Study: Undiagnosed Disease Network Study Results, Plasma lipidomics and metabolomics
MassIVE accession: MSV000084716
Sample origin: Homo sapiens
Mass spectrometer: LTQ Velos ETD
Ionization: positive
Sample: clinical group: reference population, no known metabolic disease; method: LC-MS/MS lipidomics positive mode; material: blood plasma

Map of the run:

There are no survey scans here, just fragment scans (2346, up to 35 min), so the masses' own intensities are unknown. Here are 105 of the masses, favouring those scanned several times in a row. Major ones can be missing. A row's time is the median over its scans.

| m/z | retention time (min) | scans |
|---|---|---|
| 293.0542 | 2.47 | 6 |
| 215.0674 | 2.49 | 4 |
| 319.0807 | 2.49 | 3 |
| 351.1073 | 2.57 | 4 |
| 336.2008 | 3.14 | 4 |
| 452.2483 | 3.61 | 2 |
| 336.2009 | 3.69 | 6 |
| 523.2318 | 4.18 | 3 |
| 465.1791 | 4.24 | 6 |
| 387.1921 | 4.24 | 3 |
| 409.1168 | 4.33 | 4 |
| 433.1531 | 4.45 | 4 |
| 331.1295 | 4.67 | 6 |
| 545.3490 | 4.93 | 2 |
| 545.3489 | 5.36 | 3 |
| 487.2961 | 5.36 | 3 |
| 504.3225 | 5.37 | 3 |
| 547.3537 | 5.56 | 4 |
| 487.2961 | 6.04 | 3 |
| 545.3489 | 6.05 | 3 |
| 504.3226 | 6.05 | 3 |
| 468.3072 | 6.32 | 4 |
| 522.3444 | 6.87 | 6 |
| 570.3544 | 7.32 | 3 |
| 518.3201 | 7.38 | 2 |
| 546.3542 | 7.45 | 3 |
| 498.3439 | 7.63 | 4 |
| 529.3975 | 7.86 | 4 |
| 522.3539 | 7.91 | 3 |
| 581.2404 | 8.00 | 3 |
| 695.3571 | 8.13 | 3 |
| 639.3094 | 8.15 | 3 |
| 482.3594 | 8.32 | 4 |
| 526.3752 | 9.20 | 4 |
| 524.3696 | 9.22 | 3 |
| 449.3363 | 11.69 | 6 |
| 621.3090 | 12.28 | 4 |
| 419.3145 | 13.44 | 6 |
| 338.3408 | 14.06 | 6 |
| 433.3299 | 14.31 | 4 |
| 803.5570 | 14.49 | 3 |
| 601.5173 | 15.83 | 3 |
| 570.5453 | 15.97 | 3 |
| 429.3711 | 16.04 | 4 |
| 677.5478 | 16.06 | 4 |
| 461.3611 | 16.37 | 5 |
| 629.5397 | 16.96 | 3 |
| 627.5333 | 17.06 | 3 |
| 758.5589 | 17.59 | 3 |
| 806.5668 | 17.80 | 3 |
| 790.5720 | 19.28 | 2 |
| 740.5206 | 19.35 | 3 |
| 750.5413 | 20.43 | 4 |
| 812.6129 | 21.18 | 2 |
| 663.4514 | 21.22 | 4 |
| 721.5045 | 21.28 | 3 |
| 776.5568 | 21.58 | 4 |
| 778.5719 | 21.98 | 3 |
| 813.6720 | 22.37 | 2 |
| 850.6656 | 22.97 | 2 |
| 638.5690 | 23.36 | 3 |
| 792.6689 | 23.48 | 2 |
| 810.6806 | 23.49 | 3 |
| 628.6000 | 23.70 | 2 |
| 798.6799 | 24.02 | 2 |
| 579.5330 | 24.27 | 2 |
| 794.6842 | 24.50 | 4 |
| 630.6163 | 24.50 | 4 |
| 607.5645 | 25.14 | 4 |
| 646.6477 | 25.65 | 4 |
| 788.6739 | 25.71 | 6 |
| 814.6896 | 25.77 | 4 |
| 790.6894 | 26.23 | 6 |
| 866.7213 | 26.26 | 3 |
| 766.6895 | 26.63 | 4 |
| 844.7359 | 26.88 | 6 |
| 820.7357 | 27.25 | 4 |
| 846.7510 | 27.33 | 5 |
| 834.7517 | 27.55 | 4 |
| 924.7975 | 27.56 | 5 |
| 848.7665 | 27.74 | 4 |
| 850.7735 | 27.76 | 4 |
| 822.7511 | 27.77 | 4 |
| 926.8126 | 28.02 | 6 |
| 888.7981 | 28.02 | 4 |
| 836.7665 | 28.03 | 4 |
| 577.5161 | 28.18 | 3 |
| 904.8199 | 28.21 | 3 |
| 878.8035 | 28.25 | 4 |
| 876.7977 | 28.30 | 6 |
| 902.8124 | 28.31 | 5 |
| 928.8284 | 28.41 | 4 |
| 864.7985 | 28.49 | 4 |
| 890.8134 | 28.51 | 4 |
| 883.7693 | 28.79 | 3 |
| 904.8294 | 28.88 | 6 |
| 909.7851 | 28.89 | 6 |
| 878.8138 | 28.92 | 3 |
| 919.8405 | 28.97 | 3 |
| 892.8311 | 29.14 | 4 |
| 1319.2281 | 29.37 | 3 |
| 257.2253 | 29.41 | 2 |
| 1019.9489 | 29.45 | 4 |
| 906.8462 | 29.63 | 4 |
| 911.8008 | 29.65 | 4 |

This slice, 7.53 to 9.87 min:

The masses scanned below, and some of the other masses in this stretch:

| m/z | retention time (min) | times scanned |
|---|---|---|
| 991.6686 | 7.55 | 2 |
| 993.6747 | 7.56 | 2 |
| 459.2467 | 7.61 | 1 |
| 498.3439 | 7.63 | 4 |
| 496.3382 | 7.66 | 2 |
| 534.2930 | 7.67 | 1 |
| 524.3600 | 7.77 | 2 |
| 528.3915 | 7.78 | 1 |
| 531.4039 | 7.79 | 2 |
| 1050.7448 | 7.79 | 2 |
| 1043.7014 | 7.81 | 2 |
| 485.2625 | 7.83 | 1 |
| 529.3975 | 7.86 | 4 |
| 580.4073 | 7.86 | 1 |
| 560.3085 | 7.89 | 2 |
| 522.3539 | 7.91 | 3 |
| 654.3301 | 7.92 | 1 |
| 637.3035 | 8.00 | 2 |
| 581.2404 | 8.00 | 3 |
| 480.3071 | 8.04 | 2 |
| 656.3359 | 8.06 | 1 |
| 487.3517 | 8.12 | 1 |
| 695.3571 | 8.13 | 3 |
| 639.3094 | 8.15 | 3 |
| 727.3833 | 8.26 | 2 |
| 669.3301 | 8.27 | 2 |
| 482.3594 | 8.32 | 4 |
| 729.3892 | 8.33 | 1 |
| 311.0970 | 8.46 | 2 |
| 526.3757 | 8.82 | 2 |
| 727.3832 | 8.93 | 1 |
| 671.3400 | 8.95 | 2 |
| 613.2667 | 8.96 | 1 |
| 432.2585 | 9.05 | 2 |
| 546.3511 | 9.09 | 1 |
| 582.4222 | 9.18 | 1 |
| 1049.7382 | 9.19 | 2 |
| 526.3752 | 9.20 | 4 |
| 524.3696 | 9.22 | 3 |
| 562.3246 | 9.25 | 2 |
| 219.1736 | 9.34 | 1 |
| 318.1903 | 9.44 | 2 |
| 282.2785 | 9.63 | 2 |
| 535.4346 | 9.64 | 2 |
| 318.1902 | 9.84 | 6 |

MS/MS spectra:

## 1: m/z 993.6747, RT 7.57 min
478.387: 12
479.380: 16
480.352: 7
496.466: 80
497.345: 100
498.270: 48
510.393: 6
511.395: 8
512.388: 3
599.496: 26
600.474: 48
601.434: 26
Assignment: Best ion formula, uncertain: C48H101N2O14P2+. The selected precursor is its M+2 isotope peak.

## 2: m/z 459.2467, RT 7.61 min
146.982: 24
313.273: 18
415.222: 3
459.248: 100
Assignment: [M+Na]+ of C21H41O7P; a weak lead is C=COP(=O)(O)OCC(O)COC(=O)CCCCCCCCCCCCCCC or something close to it.
Candidates for C21H41O7P [M+Na]+, with the chance of each: C=COP(=O)(O)OCC(O)COC(=O)CCCCCCCCCCCCCCC: 0.25 | CCCCCCCCCCCCCCCC(=O)OCC(O)COP1(=O)OCCO1 (in silico): 0.10 | none of these: 0.65
Assigned peaks: 146.982: C2H5NaO4P+ | 313.273: C19H37O3+ (C2H4NaO4P lost) | 459.248: precursor

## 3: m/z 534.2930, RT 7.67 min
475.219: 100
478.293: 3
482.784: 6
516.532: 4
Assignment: Ion formula C24H50KNO7P+; adduct and structure open. This scan alone may not settle the call.

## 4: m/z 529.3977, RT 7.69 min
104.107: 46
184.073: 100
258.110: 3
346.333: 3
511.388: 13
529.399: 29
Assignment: The ion is best explained as C32H53N2O4+.
Assigned peaks: 104.107: C5H14NO+ | 511.388: C32H51N2O3+ (H2O lost) | 529.399: precursor

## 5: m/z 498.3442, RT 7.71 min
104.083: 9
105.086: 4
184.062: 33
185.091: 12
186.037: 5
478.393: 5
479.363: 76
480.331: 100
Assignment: Best ion formula, uncertain: C24H51NO7P+. The selected precursor is its M+2 isotope peak.

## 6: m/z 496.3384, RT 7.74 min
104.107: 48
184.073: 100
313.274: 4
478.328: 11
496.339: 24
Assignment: Level 3: LPC 16:0 | C24H50NO7P | [M+H]+.
Assigned peaks: 104.107: C5H14NO+ | 184.073: C5H15NO4P+ | 478.328: C24H49NO6P+ (H2O lost) | 496.339: precursor

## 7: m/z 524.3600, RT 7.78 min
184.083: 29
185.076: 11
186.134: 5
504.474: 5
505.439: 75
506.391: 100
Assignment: Ion formula C26H53NO7P+; adduct and structure open. The selected precursor is its M+2 isotope peak.

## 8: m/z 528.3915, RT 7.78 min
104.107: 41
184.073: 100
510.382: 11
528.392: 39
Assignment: Precursor loses H2O to 510.382. Small ions: 104.107 C5H14NO+. Commonly read as 104.107 (choline), though other structures fit.

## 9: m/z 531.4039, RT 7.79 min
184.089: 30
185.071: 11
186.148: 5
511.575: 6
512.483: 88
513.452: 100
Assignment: Best ion formula, uncertain: C33H55O5+. This scan alone may not settle the call. Some main peaks are unassigned, so the spectrum may be mixed.

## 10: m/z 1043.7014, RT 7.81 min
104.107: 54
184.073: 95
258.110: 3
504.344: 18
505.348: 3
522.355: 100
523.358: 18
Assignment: Ion formula C52H105N2O14P2+; adduct and structure open.
Assigned peaks: 104.107: C5H14NO+ | 184.073: C5H15NO4P+

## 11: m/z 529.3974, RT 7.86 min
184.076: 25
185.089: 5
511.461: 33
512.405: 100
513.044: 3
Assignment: Best ion formula, uncertain: C32H53N2O4+. This scan alone may not settle the call. Some main peaks are unassigned, so the spectrum may be mixed.

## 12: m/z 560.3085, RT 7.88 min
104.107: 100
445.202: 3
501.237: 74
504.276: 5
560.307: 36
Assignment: Lipid LPC 18:1 (C26H52NO7P, [M+K]+); chains and positions are not fixed.
Assigned peaks: 104.107: C5H14NO+ | 501.237: C23H43KO7P+ (C3H9N lost) | 560.307: precursor

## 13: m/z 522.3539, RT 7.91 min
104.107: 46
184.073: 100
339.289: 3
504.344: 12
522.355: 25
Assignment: Appears at about the same time as scan 12, and the two masses fit one molecule, C26H52NO7P, as [M+K]+ there and [M+H]+ here. Fragments are those of a lysophosphatidylcholine. Mass fits LPC 18:1, C26H52NO7P, as [M+H]+.
Assigned peaks: 104.107: C5H14NO+ | 184.073: C5H15NO4P+ | 504.344: C26H51NO6P+ (H2O lost) | 522.355: precursor

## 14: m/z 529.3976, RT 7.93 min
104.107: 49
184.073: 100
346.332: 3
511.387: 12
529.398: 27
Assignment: The ion is best explained as C32H53N2O4+.
Assigned peaks: 104.107: C5H14NO+ | 511.387: C32H51N2O3+ (H2O lost) | 529.398: precursor

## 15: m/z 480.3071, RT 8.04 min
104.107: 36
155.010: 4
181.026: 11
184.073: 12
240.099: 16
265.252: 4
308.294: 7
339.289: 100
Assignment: Ion formula C23H47NO7P+; adduct and structure open. Likely class: Glycerophospholipids.
Assigned peaks: 104.107: C5H14NO+ | 155.010: C3H8O5P+ | 181.026: C5H10O5P+ | 184.073: C5H15NO4P+ | 240.099: C8H19NO5P+ | 308.294: C20H38NO+ (C3H9O6P lost) | 339.289: C21H39O3+ (C2H8NO4P lost)

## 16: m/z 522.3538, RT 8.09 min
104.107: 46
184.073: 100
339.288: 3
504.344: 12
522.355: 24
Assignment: This mass peaks at the same time as that of scan 12, and together they fit one molecule, C26H52NO7P, as [M+K]+ there and [M+H]+ here. [M+H]+ of LPC 18:1, C26H52NO7P (rule-based lipid annotation).
Assigned peaks: 104.107: C5H14NO+ | 184.073: C5H15NO4P+ | 504.344: C26H51NO6P+ (H2O lost) | 522.355: precursor

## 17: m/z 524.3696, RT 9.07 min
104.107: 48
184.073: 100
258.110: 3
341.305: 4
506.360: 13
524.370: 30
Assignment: [M+H]+ of LPC 18:0, C26H54NO7P (rule-based lipid annotation).
Assigned peaks: 104.107: C5H14NO+ | 184.073: C5H15NO4P+ | 506.360: C26H53NO6P+ (H2O lost) | 524.370: precursor

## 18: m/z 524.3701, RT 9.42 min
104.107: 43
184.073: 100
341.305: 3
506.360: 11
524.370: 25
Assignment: Level 3: LPC 18:0 | C26H54NO7P | [M+H]+. The spectrum gives chain length, not branching or attachment site.
Assigned peaks: 104.107: C5H14NO+ | 184.073: C5H15NO4P+ | 506.360: C26H53NO6P+ (H2O lost) | 524.370: precursor

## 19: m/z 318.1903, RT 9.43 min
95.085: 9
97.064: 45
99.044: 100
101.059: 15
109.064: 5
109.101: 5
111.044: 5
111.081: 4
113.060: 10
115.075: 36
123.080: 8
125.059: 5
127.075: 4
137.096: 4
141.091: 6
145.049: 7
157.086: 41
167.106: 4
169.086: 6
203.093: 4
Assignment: Ion formula C15H28NO6+; adduct and structure open.
Assigned peaks: 95.085: C7H11+ | 97.064: C6H9O+ | 99.044: C5H7O2+ | 101.059: C5H9O2+ | 109.064: C7H9O+ | 109.101: C8H13+ | 111.044: C6H7O2+ | 111.081: C7H11O+ | 113.060: C6H9O2+ | 115.075: C6H11O2+ | 123.080: C8H11O+ (C7H17NO5 lost) | 125.059: C7H9O2+ (C8H19NO4 lost) | 137.096: C9H13O+ (C6H15NO5 lost) | 141.091: C8H13O2+ (C7H15NO4 lost) | 145.049: C6H9O4+ (C9H19NO2 lost) | 157.086: C8H13O3+ (C7H15NO3 lost) | 169.086: C9H13O3+ (C6H15NO3 lost)

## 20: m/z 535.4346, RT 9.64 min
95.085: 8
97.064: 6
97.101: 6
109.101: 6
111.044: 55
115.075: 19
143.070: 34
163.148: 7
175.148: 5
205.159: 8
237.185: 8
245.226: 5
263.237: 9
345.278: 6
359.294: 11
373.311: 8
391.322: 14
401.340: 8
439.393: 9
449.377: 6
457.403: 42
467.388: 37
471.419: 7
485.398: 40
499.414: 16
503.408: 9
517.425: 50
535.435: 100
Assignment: Best ion formula, uncertain: C33H59O5+.
Assigned peaks: 95.085: C7H11+ | 97.064: C6H9O+ | 97.101: C7H13+ | 109.101: C8H13+ | 111.044: C6H7O2+ | 115.075: C6H11O2+ | 143.070: C7H11O3+ | 163.148: C12H19+ | 175.148: C13H19+ | 205.159: C14H21O+ | 237.185: C15H25O2+ | 245.226: C18H29+ | 263.237: C18H31O+ | 345.278: C23H37O2+ (C10H22O3 lost) | 359.294: C24H39O2+ (C9H20O3 lost) | 401.340: C27H45O2+ (C6H14O3 lost) | 439.393: C31H51O+ | 449.377: C32H49O+ | 457.403: C31H53O2+ (C2H6O3 lost) | 467.388: C32H51O2+ | 471.419: C32H55O2+ (CH2O2 + H2O lost) | 485.398: C32H53O3+ | 499.414: C33H55O3+ (2 H2O lost) | 503.408: C32H55O4+ (CH4O lost) | 517.425: C33H57O4+ (H2O lost) | 535.435: precursor

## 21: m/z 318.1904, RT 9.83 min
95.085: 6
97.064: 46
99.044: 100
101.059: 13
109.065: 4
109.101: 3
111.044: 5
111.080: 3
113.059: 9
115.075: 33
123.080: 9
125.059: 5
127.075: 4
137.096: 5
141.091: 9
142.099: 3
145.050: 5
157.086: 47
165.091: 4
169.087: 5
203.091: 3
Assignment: Ion C15H28NO6+, likely [M+NH4]+ of C15H24O6; structure open.
Assigned peaks: 95.085: C7H11+ | 97.064: C6H9O+ | 99.044: C5H7O2+ | 101.059: C5H9O2+ | 109.065: C7H9O+ | 111.044: C6H7O2+ | 113.059: C6H9O2+ | 115.075: C6H11O2+ | 123.080: C8H11O+ (C7H17NO5 lost) | 125.059: C7H9O2+ (C8H19NO4 lost) | 127.075: C7H11O2+ (C8H17NO4 lost) | 137.096: C9H13O+ (C6H15NO5 lost) | 141.091: C8H13O2+ (C7H15NO4 lost) | 145.050: C6H9O4+ (C9H19NO2 lost) | 157.086: C8H13O3+ (C7H15NO3 lost) | 169.087: C9H13O3+ (C6H15NO3 lost)

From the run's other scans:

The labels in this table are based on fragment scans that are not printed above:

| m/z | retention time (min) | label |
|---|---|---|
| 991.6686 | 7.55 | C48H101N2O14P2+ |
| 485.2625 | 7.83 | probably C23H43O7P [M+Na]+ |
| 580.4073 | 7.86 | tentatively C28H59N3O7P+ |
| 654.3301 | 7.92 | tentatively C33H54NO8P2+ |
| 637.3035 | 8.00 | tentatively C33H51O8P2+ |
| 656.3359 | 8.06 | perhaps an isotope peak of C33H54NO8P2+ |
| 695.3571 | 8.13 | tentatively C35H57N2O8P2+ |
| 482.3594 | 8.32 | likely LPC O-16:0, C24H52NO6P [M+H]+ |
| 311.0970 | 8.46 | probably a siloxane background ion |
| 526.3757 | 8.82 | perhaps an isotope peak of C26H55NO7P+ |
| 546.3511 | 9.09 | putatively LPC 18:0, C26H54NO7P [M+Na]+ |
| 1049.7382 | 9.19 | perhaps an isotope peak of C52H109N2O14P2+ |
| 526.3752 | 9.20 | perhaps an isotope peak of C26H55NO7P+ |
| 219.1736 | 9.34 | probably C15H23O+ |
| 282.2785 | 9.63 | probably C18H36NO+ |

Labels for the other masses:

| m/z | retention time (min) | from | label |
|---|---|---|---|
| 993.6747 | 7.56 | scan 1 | perhaps an isotope peak of C48H101N2O14P2+ |
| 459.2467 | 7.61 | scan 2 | tentatively C=COP(=O)(O)OCC(O)COC(=O)CCCCCCCCCCCCCCC or an isomer, C21H41O7P [M+Na]+ |
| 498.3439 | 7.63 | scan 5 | perhaps an isotope peak of C24H51NO7P+ |
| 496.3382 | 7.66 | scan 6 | LPC 16:0, C24H50NO7P [M+H]+ |
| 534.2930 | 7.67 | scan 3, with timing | probably [M+K]+ of the molecule that gives 496.3382 (LPC 16:0) |
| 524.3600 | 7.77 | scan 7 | perhaps an isotope peak of C26H53NO7P+ |
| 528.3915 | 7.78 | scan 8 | no label |
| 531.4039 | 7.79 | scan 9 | tentatively C33H55O5+ (the spectrum may be mixed) |
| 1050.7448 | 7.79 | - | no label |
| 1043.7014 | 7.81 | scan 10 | C52H105N2O14P2+ |
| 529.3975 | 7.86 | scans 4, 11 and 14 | C32H53N2O4+ |
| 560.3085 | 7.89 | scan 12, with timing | probably [M+K]+ of the molecule that gives 522.3539 (LPC 18:1) |
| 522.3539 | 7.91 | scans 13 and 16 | LPC 18:1, C26H52NO7P [M+H]+ |
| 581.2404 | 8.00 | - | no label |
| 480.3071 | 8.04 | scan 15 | C23H47NO7P+ |
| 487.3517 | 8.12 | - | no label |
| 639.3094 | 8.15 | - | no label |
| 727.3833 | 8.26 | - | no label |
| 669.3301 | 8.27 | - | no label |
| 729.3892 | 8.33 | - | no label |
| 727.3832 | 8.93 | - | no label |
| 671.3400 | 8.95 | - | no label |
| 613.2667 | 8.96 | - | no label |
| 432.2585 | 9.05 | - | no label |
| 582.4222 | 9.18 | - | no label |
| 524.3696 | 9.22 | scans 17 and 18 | LPC 18:0, C26H54NO7P [M+H]+ |
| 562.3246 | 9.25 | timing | probably [M+K]+ of the molecule that gives 524.3696 (LPC 18:0) |
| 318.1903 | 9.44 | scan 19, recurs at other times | C15H28NO6+ (perhaps background, or a peak's tail) |
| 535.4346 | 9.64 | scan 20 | tentatively C33H59O5+ |
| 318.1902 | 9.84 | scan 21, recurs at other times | probably C15H24O6 [M+NH4]+ (perhaps background, or a peak's tail) |

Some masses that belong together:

- At 7.66 min, 2 masses probably come from one molecule, LPC 16:0 (C24H50NO7P): 496.3382 [M+H]+ and 534.2930 [M+K]+.
- At 7.91 min, 2 masses probably come from one molecule, LPC 18:1 (C26H52NO7P): 522.3539 [M+H]+ and 560.3085 [M+K]+.
- At 9.22 min, 2 masses probably come from one molecule, LPC 18:0 (C26H54NO7P): 524.3696 [M+H]+ and 562.3246 [M+K]+.